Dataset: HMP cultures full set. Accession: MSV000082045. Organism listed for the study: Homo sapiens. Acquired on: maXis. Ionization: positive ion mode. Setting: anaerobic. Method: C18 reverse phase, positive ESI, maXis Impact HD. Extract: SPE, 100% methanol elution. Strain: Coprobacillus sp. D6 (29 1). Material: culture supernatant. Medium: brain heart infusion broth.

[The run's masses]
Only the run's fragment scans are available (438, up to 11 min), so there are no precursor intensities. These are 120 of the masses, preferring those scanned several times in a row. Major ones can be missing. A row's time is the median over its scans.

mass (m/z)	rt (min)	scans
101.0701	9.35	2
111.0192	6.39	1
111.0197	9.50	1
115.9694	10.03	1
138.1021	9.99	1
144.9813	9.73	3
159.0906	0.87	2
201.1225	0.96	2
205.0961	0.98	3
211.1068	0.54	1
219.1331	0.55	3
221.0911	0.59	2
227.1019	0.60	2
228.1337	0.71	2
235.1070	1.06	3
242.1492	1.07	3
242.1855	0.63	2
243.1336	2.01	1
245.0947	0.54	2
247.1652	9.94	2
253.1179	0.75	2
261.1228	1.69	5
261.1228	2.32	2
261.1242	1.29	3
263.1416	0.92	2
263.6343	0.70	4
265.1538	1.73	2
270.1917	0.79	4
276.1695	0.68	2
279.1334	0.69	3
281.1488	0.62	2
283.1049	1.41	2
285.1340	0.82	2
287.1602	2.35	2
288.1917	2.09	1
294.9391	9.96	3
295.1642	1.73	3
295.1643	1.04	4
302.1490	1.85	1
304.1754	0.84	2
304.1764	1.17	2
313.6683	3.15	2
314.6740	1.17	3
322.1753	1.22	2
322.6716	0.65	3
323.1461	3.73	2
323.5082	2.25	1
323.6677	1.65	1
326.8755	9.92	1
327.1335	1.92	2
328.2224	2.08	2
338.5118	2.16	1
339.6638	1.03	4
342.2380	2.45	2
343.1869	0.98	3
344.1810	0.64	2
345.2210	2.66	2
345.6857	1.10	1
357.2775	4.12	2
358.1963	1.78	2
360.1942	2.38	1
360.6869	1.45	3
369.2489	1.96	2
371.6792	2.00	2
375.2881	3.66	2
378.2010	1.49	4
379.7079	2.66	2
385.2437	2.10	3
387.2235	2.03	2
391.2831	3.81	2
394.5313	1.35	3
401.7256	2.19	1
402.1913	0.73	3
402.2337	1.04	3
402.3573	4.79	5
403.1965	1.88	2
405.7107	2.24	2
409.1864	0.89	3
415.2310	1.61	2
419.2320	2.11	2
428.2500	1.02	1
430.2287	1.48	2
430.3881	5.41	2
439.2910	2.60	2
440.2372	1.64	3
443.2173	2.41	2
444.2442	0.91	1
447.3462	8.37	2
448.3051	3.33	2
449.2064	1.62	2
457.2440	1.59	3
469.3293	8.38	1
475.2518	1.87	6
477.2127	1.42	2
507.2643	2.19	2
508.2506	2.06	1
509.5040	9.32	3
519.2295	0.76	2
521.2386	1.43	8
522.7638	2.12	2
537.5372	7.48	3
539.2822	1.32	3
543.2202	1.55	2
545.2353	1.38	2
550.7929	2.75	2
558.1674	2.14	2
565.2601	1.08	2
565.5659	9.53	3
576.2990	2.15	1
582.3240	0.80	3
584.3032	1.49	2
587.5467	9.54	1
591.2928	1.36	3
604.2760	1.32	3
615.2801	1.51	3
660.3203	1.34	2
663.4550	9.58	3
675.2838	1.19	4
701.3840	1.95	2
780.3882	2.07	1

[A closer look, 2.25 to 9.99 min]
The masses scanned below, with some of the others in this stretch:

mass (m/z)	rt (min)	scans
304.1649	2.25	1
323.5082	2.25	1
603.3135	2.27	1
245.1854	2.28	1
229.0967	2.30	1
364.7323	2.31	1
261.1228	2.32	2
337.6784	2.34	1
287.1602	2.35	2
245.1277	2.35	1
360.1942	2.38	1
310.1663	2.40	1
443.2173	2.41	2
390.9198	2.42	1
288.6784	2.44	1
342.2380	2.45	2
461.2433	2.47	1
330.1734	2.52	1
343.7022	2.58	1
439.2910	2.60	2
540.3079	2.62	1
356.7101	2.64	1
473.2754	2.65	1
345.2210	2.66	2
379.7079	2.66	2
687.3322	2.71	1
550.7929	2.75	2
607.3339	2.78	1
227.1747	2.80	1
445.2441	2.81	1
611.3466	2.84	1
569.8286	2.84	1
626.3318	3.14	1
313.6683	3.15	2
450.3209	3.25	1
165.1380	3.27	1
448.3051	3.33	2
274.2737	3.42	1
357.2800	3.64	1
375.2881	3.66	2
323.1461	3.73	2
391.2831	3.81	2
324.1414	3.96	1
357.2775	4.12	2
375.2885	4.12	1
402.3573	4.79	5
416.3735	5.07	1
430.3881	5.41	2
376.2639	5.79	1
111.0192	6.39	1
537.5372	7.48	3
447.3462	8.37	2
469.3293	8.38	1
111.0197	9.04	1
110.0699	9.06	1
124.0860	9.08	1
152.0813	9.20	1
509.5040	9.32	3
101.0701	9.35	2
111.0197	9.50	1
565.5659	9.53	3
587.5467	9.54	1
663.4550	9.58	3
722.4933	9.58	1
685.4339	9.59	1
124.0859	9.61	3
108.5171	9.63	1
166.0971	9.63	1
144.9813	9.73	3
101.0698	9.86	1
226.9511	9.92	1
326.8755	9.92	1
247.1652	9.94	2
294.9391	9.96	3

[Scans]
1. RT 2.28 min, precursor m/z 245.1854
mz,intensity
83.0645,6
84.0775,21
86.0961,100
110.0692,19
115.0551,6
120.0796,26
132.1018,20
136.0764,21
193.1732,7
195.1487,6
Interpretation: C12H25N2O3+; most likely C12H24N2O3 as [M+H]+. No structure assigned. Estimated probability 0.87. Likely class: Carboxylic acids and derivatives.

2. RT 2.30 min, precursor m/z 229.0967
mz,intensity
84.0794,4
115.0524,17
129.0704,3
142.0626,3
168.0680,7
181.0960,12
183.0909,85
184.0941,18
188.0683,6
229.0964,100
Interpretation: Losses from the precursor: CH2O2 to 183.0909. [M+H]+ of C13H12N2O2; best candidate, uncertain: CC1=NC(C(=O)O)Cc2c1[nH]c1ccccc21. This scan alone may not settle the call. Estimated probability 0.56.
Chance of each structure for C13H12N2O2 [M+H]+: CC1=NC(C(=O)O)Cc2c1[nH]c1ccccc21, p=0.56 | none of these, p=0.44

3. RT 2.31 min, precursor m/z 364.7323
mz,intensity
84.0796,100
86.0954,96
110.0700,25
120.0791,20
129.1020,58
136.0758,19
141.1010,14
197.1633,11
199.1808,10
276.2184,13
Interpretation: Fragments with one fitting formula: 86.0954 C5H12N+, 84.0796 C5H10N+. No formula scored well. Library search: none.

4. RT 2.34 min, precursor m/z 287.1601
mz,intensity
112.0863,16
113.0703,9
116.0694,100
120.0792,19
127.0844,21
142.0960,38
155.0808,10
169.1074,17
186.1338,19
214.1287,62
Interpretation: Ion formula probably C13H23N2O5+. The call may need more than this one scan.

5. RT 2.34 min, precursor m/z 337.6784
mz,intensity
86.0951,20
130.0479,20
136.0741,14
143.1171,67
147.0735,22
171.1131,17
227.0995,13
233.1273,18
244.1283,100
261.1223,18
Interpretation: Fragments with one fitting formula: 86.0951 C5H12N+. No formula scored well. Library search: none.

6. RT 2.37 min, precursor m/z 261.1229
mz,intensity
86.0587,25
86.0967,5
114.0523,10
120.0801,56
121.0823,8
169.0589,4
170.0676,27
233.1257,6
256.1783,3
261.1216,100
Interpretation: The ion is C14H17N2O3+. Estimated probability 1.00.

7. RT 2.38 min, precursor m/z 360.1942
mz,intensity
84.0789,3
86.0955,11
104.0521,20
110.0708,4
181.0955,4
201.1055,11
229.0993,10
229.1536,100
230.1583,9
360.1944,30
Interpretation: C16H30N3O4S+; most likely C16H29N3O4S as [M+H]+. No structure assigned. Estimated probability 0.93.
Chance of each structure for C16H29N3O4S [M+H]+: Met-Pro-Ile, CCC(C)C(NC(=O)C1CCCN1C(=O)C(N)CCSC)C(=O)O, p=0.26 | Met-Pro-Leu, CSCCC(N)C(=O)N1CCCC1C(=O)NC(CC(C)C)C(=O)O, p=0.21 | none of these, p=0.53

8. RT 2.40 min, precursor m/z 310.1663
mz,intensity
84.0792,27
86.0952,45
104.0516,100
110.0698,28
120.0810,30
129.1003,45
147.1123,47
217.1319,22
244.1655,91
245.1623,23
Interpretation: Fragments with one fitting formula: 86.0952 C5H12N+. No formula scored well. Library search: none.

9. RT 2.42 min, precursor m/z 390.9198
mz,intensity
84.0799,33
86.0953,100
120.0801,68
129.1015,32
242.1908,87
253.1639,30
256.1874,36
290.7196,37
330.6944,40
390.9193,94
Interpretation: Fragments with one fitting formula: 86.0953 C5H12N+, 84.0799 C5H10N+. No formula scored well. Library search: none.

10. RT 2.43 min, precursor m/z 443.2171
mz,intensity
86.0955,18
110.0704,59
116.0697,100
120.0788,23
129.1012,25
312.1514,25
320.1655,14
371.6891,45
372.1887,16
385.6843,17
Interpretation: Fragments with one fitting formula: 116.0697 C5H10NO2+, 86.0955 C5H12N+. No formula scored well. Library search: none.

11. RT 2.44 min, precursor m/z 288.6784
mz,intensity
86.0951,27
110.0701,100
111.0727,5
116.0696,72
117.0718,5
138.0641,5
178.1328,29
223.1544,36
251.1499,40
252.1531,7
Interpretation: Fragments with one fitting formula: 86.0951 C5H12N+. No formula scored well. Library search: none.

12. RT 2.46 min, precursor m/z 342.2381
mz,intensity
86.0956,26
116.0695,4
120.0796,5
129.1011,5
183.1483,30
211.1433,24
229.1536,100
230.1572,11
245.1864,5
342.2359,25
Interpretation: diprotin A, CCC(C)C(N)C(=O)N1CCCC1C(=O)NC(C(=O)O)C(C)CC or a close isomer (C17H31N3O4, [M+H]+). Estimated probability 0.96.
Chance of each structure for C17H31N3O4 [M+H]+: diprotin A, CCC(C)C(N)C(=O)N1CCCC1C(=O)NC(C(=O)O)C(C)CC, p=0.19 | Leu-Pro-Ile, CCC(C)C(NC(=O)C1CCCN1C(=O)C(N)CC(C)C)C(=O)O, p=0.07 | Ile-Pro-Leu, CCC(C)C(N)C(=O)N1CCCC1C(=O)NC(CC(C)C)C(=O)O, p=0.06 | Leu-Pro-Leu, CC(C)CC(N)C(=O)N1CCCC1C(=O)NC(CC(C)C)C(=O)O, p=0.05 | none of these, p=0.63

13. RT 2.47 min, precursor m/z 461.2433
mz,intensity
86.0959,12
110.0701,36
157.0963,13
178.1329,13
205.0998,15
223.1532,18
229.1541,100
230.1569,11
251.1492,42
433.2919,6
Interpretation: C20H37N4O6S+; most likely C20H36N4O6S as [M+H]+. No structure assigned. This scan alone may not settle the call. Estimated probability 0.91.
Chance of each structure for C20H36N4O6S [M+H]+: CCC(C)C(NC(=O)C1CCCN1C(=O)C(CCSC)NC(=O)C(N)C(C)O)C(=O)O (in silico), p=0.10 | CSCCC(NC(=O)C(N)C(C)O)C(=O)N1CCCC1C(=O)NC(CC(C)C)C(=O)O (in silico), p=0.05 | none of these, p=0.85

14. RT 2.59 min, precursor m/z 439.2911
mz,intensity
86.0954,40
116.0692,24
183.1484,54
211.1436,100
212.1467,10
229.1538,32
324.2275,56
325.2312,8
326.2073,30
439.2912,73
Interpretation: C22H39N4O5+; most likely C22H38N4O5 as [M+H]+. No structure assigned. Estimated probability 0.99.
Chance of each structure for C22H38N4O5 [M+H]+: CC(C)CC(N)C(=O)N1CCCC1C(=O)NC(CC(C)C)C(=O)N1CCCC1C(=O)O (in silico), p=0.07 | CCC(C)C(N)C(=O)N1CCCC1C(=O)NC(CC(C)C)C(=O)N1CCCC1C(=O)O (in silico), p=0.04 | CCC(C)C(NC(=O)C1CCCN1C(=O)C(N)CC(C)C)C(=O)N1CCCC1C(=O)O (in silico), p=0.03 | none of these, p=0.86

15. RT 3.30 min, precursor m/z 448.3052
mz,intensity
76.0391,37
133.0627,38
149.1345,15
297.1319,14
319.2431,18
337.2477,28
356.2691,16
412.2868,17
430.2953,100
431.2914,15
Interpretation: The ion is C26H42NO5+. Estimated probability 1.00. Likely class: Steroids and steroid derivatives.

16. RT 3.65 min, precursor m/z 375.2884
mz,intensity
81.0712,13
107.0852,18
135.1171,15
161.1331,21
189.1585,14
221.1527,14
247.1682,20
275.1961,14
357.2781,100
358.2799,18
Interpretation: The ion is C24H39O3+. Estimated probability 1.00.

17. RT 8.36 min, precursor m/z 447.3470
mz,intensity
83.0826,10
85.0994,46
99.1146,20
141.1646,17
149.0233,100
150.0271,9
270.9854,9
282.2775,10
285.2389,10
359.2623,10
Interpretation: Tentatively C=CCCCCOC(=O)C(C)C1CCC2C3C(O)CC4CC(O)CCC4(C)C3CCC12C or a related isomer (C28H46O4, [M+H]+). Estimated probability 0.58.

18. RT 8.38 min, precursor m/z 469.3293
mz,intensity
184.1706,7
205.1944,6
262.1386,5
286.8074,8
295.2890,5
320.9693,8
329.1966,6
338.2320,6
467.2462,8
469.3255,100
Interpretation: Comes out with scan 17, and together they fit one molecule, C28H46O4, as [M+H]+ there and [M+Na]+ here. That would make the ion C28H46NaO4+.

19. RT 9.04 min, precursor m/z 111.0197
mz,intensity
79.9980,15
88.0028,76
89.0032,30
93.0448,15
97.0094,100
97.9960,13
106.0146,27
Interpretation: Ion formula probably C2H8O3P+. This scan alone may not settle the call. Some main peaks are unassigned, so the spectrum may be mixed.

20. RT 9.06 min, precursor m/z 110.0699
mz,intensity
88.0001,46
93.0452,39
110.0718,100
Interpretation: Ion formula probably C5H8N3+.

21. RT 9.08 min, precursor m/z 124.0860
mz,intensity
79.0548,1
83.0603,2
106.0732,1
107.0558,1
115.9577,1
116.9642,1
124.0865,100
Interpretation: Ion formula probably C6H10N3+.

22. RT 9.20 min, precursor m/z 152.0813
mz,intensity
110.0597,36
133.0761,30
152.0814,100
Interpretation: Ion formula probably C7H10N3O+. This scan alone may not settle the call. Estimated probability 0.51.
Chance of each structure for C7H9N3O [M+H]+: 2-amino-6,7-dihydro-5H-cyclopenta[d]pyrimidin-4-ol, Nc1nc(O)c2c(n1)CCC2, p=0.05 | 1,2,3,4-tetrahydropyrido[4,3-d]pyrimidin-2-ol, OC1NCc2cnccc2N1, p=0.05 | Nc1cccc(N)c1NC=O (in silico), p=0.03 | none of these, p=0.87

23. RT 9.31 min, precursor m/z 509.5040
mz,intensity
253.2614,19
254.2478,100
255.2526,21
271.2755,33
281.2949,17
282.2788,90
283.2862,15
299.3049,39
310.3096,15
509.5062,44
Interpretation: C32H65N2O2+; most likely C32H64N2O2 as [M+H]+. No structure assigned. Estimated probability 0.94. Likely class: Fatty Acyls.
Chance of each structure for C32H64N2O2 [M+H]+: N-[2-(tetradecanoylamino)ethyl]hexadecanamide, CCCCCCCCCCCCCCCC(=O)NCCNC(=O)CCCCCCCCCCCCC, p=0.50 | none of these, p=0.50

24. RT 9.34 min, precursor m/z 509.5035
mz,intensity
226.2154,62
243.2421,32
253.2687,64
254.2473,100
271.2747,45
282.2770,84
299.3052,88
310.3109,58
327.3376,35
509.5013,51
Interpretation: C32H65N2O2+; most likely C32H64N2O2 as [M+H]+. No structure assigned. This scan alone may not settle the call. Estimated probability 0.89.
Chance of each structure for C32H64N2O2 [M+H]+: N-[2-(tetradecanoylamino)ethyl]hexadecanamide, CCCCCCCCCCCCCCCC(=O)NCCNC(=O)CCCCCCCCCCCCC, p=0.45 | none of these, p=0.55

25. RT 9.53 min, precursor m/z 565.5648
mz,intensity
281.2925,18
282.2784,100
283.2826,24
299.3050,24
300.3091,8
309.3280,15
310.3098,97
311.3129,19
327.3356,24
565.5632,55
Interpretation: Likely N-[2-(hexadecanoylamino)ethyl]octadecanamide, CCCCCCCCCCCCCCCCCC(=O)NCCNC(=O)CCCCCCCCCCCCCCC or a close isomer (C36H72N2O2, [M+H]+). Estimated probability 0.72.

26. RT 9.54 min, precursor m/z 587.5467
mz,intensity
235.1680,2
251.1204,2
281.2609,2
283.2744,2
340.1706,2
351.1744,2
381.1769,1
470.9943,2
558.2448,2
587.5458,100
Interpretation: Elutes with scan 25, and the two masses fit one molecule, C36H72N2O2, as [M+H]+ there and [M+Na]+ here. So this ion is probably C36H72N2NaO2+.

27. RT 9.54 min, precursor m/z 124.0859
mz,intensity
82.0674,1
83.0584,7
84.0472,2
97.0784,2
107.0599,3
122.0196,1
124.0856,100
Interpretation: Losses from the precursor: NH3 to 107.0599. The ion is C6H10N3+. This scan alone may not settle the call.

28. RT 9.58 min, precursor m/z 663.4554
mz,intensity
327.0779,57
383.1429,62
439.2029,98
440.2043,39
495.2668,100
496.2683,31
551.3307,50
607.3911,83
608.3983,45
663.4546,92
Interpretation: Tris(2,4-di-tert-butylphenyl)phosphate, C42H63O4P, [M+H]+, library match (level 2). SMILES CC(C)(C)c1ccc(OP(=O)(Oc2ccc(C(C)(C)C)cc2C(C)(C)C)Oc2ccc(C(C)(C)C)cc2C(C)(C)C)c(C(C)(C)C)c1

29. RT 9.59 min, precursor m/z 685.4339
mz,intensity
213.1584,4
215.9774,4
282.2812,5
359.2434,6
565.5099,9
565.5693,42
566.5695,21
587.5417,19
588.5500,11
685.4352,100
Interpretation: Appears at about the same time as scan 28, and together they fit one molecule, C42H63O4P, as [M+H]+ there and [M+Na]+ here. That would make the ion C42H63NaO4P+.

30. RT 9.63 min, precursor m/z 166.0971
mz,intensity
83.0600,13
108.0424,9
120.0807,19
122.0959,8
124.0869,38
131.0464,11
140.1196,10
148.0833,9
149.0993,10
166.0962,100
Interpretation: Losses from the precursor: C2H2O to 124.0869. C8H12N3O+; most likely C8H11N3O as [M+H]+. No structure assigned.

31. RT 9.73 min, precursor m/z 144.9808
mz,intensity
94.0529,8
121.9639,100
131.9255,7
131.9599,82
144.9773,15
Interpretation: Ion formula probably C2H7ClO3P+. Some main peaks are unassigned, so the spectrum may be mixed.

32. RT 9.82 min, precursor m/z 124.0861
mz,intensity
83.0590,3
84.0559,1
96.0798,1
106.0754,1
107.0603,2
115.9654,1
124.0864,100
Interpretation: The ion is C6H10N3+. Estimated probability 0.99. Likely class: Diazines.

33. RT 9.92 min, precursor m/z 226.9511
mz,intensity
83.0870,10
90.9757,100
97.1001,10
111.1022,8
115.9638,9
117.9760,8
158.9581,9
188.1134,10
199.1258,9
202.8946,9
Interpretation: Likely salt cluster ion. This scan alone may not settle the call. Estimated probability 0.95.

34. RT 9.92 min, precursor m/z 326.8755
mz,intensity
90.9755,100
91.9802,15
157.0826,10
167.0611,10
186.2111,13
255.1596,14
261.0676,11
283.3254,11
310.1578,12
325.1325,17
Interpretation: Probably not a sample metabolite as such: salt cluster ion, C2H4O4Cl2F3Na3K+. This scan alone may not settle the call. Estimated probability 0.95.

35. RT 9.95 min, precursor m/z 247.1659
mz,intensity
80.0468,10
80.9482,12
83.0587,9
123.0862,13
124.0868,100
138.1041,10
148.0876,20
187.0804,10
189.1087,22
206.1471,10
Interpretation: Ion formula probably C12H19N6+. This scan alone may not settle the call. Estimated probability 0.86.

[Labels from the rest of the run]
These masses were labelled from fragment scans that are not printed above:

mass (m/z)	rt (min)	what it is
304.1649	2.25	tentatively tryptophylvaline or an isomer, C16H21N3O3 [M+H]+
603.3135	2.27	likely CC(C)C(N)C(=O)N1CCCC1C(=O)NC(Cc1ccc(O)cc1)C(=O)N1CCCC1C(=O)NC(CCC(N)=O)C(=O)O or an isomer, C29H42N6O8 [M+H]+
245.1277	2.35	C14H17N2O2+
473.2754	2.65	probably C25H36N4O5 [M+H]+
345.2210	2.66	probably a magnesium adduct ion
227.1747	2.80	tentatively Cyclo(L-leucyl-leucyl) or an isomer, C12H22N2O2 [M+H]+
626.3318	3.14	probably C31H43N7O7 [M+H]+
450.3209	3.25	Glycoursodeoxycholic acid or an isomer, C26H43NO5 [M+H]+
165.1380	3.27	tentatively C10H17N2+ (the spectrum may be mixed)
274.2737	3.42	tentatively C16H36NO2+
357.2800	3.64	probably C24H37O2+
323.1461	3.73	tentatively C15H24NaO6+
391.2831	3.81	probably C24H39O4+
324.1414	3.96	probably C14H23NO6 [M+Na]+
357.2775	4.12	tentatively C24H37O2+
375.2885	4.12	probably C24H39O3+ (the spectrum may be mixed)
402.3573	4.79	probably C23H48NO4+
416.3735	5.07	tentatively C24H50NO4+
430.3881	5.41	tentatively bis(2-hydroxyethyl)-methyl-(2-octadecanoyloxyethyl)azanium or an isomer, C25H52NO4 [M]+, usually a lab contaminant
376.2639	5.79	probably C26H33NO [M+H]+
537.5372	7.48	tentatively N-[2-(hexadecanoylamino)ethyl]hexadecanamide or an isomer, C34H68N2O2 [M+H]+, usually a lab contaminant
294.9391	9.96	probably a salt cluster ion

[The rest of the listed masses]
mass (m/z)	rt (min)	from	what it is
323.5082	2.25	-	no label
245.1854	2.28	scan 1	probably C12H24N2O3 [M+H]+
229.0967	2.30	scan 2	tentatively CC1=NC(C(=O)O)Cc2c1[nH]c1ccccc21, C13H12N2O2 [M+H]+
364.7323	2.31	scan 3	no label
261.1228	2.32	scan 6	C14H17N2O3+
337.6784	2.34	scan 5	no label
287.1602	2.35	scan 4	tentatively C13H23N2O5+
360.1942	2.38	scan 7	probably C16H29N3O4S [M+H]+
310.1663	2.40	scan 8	no label
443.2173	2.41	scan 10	no label
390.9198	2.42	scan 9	no label
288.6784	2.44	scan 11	no label
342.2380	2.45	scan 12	diprotin A or an isomer, C17H31N3O4 [M+H]+
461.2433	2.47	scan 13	probably C20H36N4O6S [M+H]+
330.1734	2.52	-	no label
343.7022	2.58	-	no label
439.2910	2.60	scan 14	probably C22H38N4O5 [M+H]+
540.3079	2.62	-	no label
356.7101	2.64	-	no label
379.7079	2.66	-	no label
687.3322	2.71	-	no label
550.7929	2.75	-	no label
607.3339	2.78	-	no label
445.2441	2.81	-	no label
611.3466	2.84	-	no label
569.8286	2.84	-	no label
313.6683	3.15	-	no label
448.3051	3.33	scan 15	C26H42NO5+
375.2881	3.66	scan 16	C24H39O3+
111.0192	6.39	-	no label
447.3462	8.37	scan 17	tentatively C=CCCCCOC(=O)C(C)C1CCC2C3C(O)CC4CC(O)CCC4(C)C3CCC12C or an isomer, C28H46O4 [M+H]+
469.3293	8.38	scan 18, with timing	probably [M+Na]+ of the molecule that gives 447.3462 (C28H46O4)
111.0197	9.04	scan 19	tentatively C2H8O3P+ (the spectrum may be mixed)
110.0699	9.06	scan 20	tentatively C5H8N3+
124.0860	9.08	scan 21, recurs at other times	tentatively C6H10N3+ (perhaps background, or a peak's tail)
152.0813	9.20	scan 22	tentatively C7H10N3O+
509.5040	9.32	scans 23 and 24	probably C32H64N2O2 [M+H]+
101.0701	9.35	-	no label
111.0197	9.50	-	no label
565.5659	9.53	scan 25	likely N-[2-(hexadecanoylamino)ethyl]octadecanamide or an isomer, C36H72N2O2 [M+H]+, usually a lab contaminant
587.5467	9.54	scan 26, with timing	probably [M+Na]+ of the molecule that gives 565.5659 (likely N-[2-(hexadecanoylamino)ethyl]octadecanamide or an isomer), usually a lab contaminant
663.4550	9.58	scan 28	putatively Tris(2,4-di-tert-butylphenyl)phosphate, C42H63O4P [M+H]+, usually a lab contaminant
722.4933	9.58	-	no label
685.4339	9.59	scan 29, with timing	probably [M+Na]+ of the molecule that gives 663.4550 (putatively Tris(2,4-di-tert-butylphenyl)phosphate), usually a lab contaminant
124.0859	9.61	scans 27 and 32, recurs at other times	probably C6H10N3+ (perhaps background, or a peak's tail)
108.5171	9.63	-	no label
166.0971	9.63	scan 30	probably C8H11N3O [M+H]+
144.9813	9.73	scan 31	tentatively C2H7ClO3P+ (the spectrum may be mixed)
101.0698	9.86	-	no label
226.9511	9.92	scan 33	probably a salt cluster ion
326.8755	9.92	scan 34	probably a salt cluster ion
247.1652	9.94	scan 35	tentatively C12H19N6+

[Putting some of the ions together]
- At 8.37 min, 2 masses probably come from one molecule, tentatively C=CCCCCOC(=O)C(C)C1CCC2C3C(O)CC4CC(O)CCC4(C)C3CCC12C or an isomer (C28H46O4): 447.3462 [M+H]+ and 469.3293 [M+Na]+.
- At 9.53 min, 2 masses probably come from one molecule, likely N-[2-(hexadecanoylamino)ethyl]octadecanamide or an isomer (C36H72N2O2), usually a lab contaminant: 565.5659 [M+H]+ and 587.5467 [M+Na]+.
- At 9.58 min, 2 masses probably come from one molecule, putatively Tris(2,4-di-tert-butylphenyl)phosphate (C42H63O4P), usually a lab contaminant: 663.4550 [M+H]+ and 685.4339 [M+Na]+.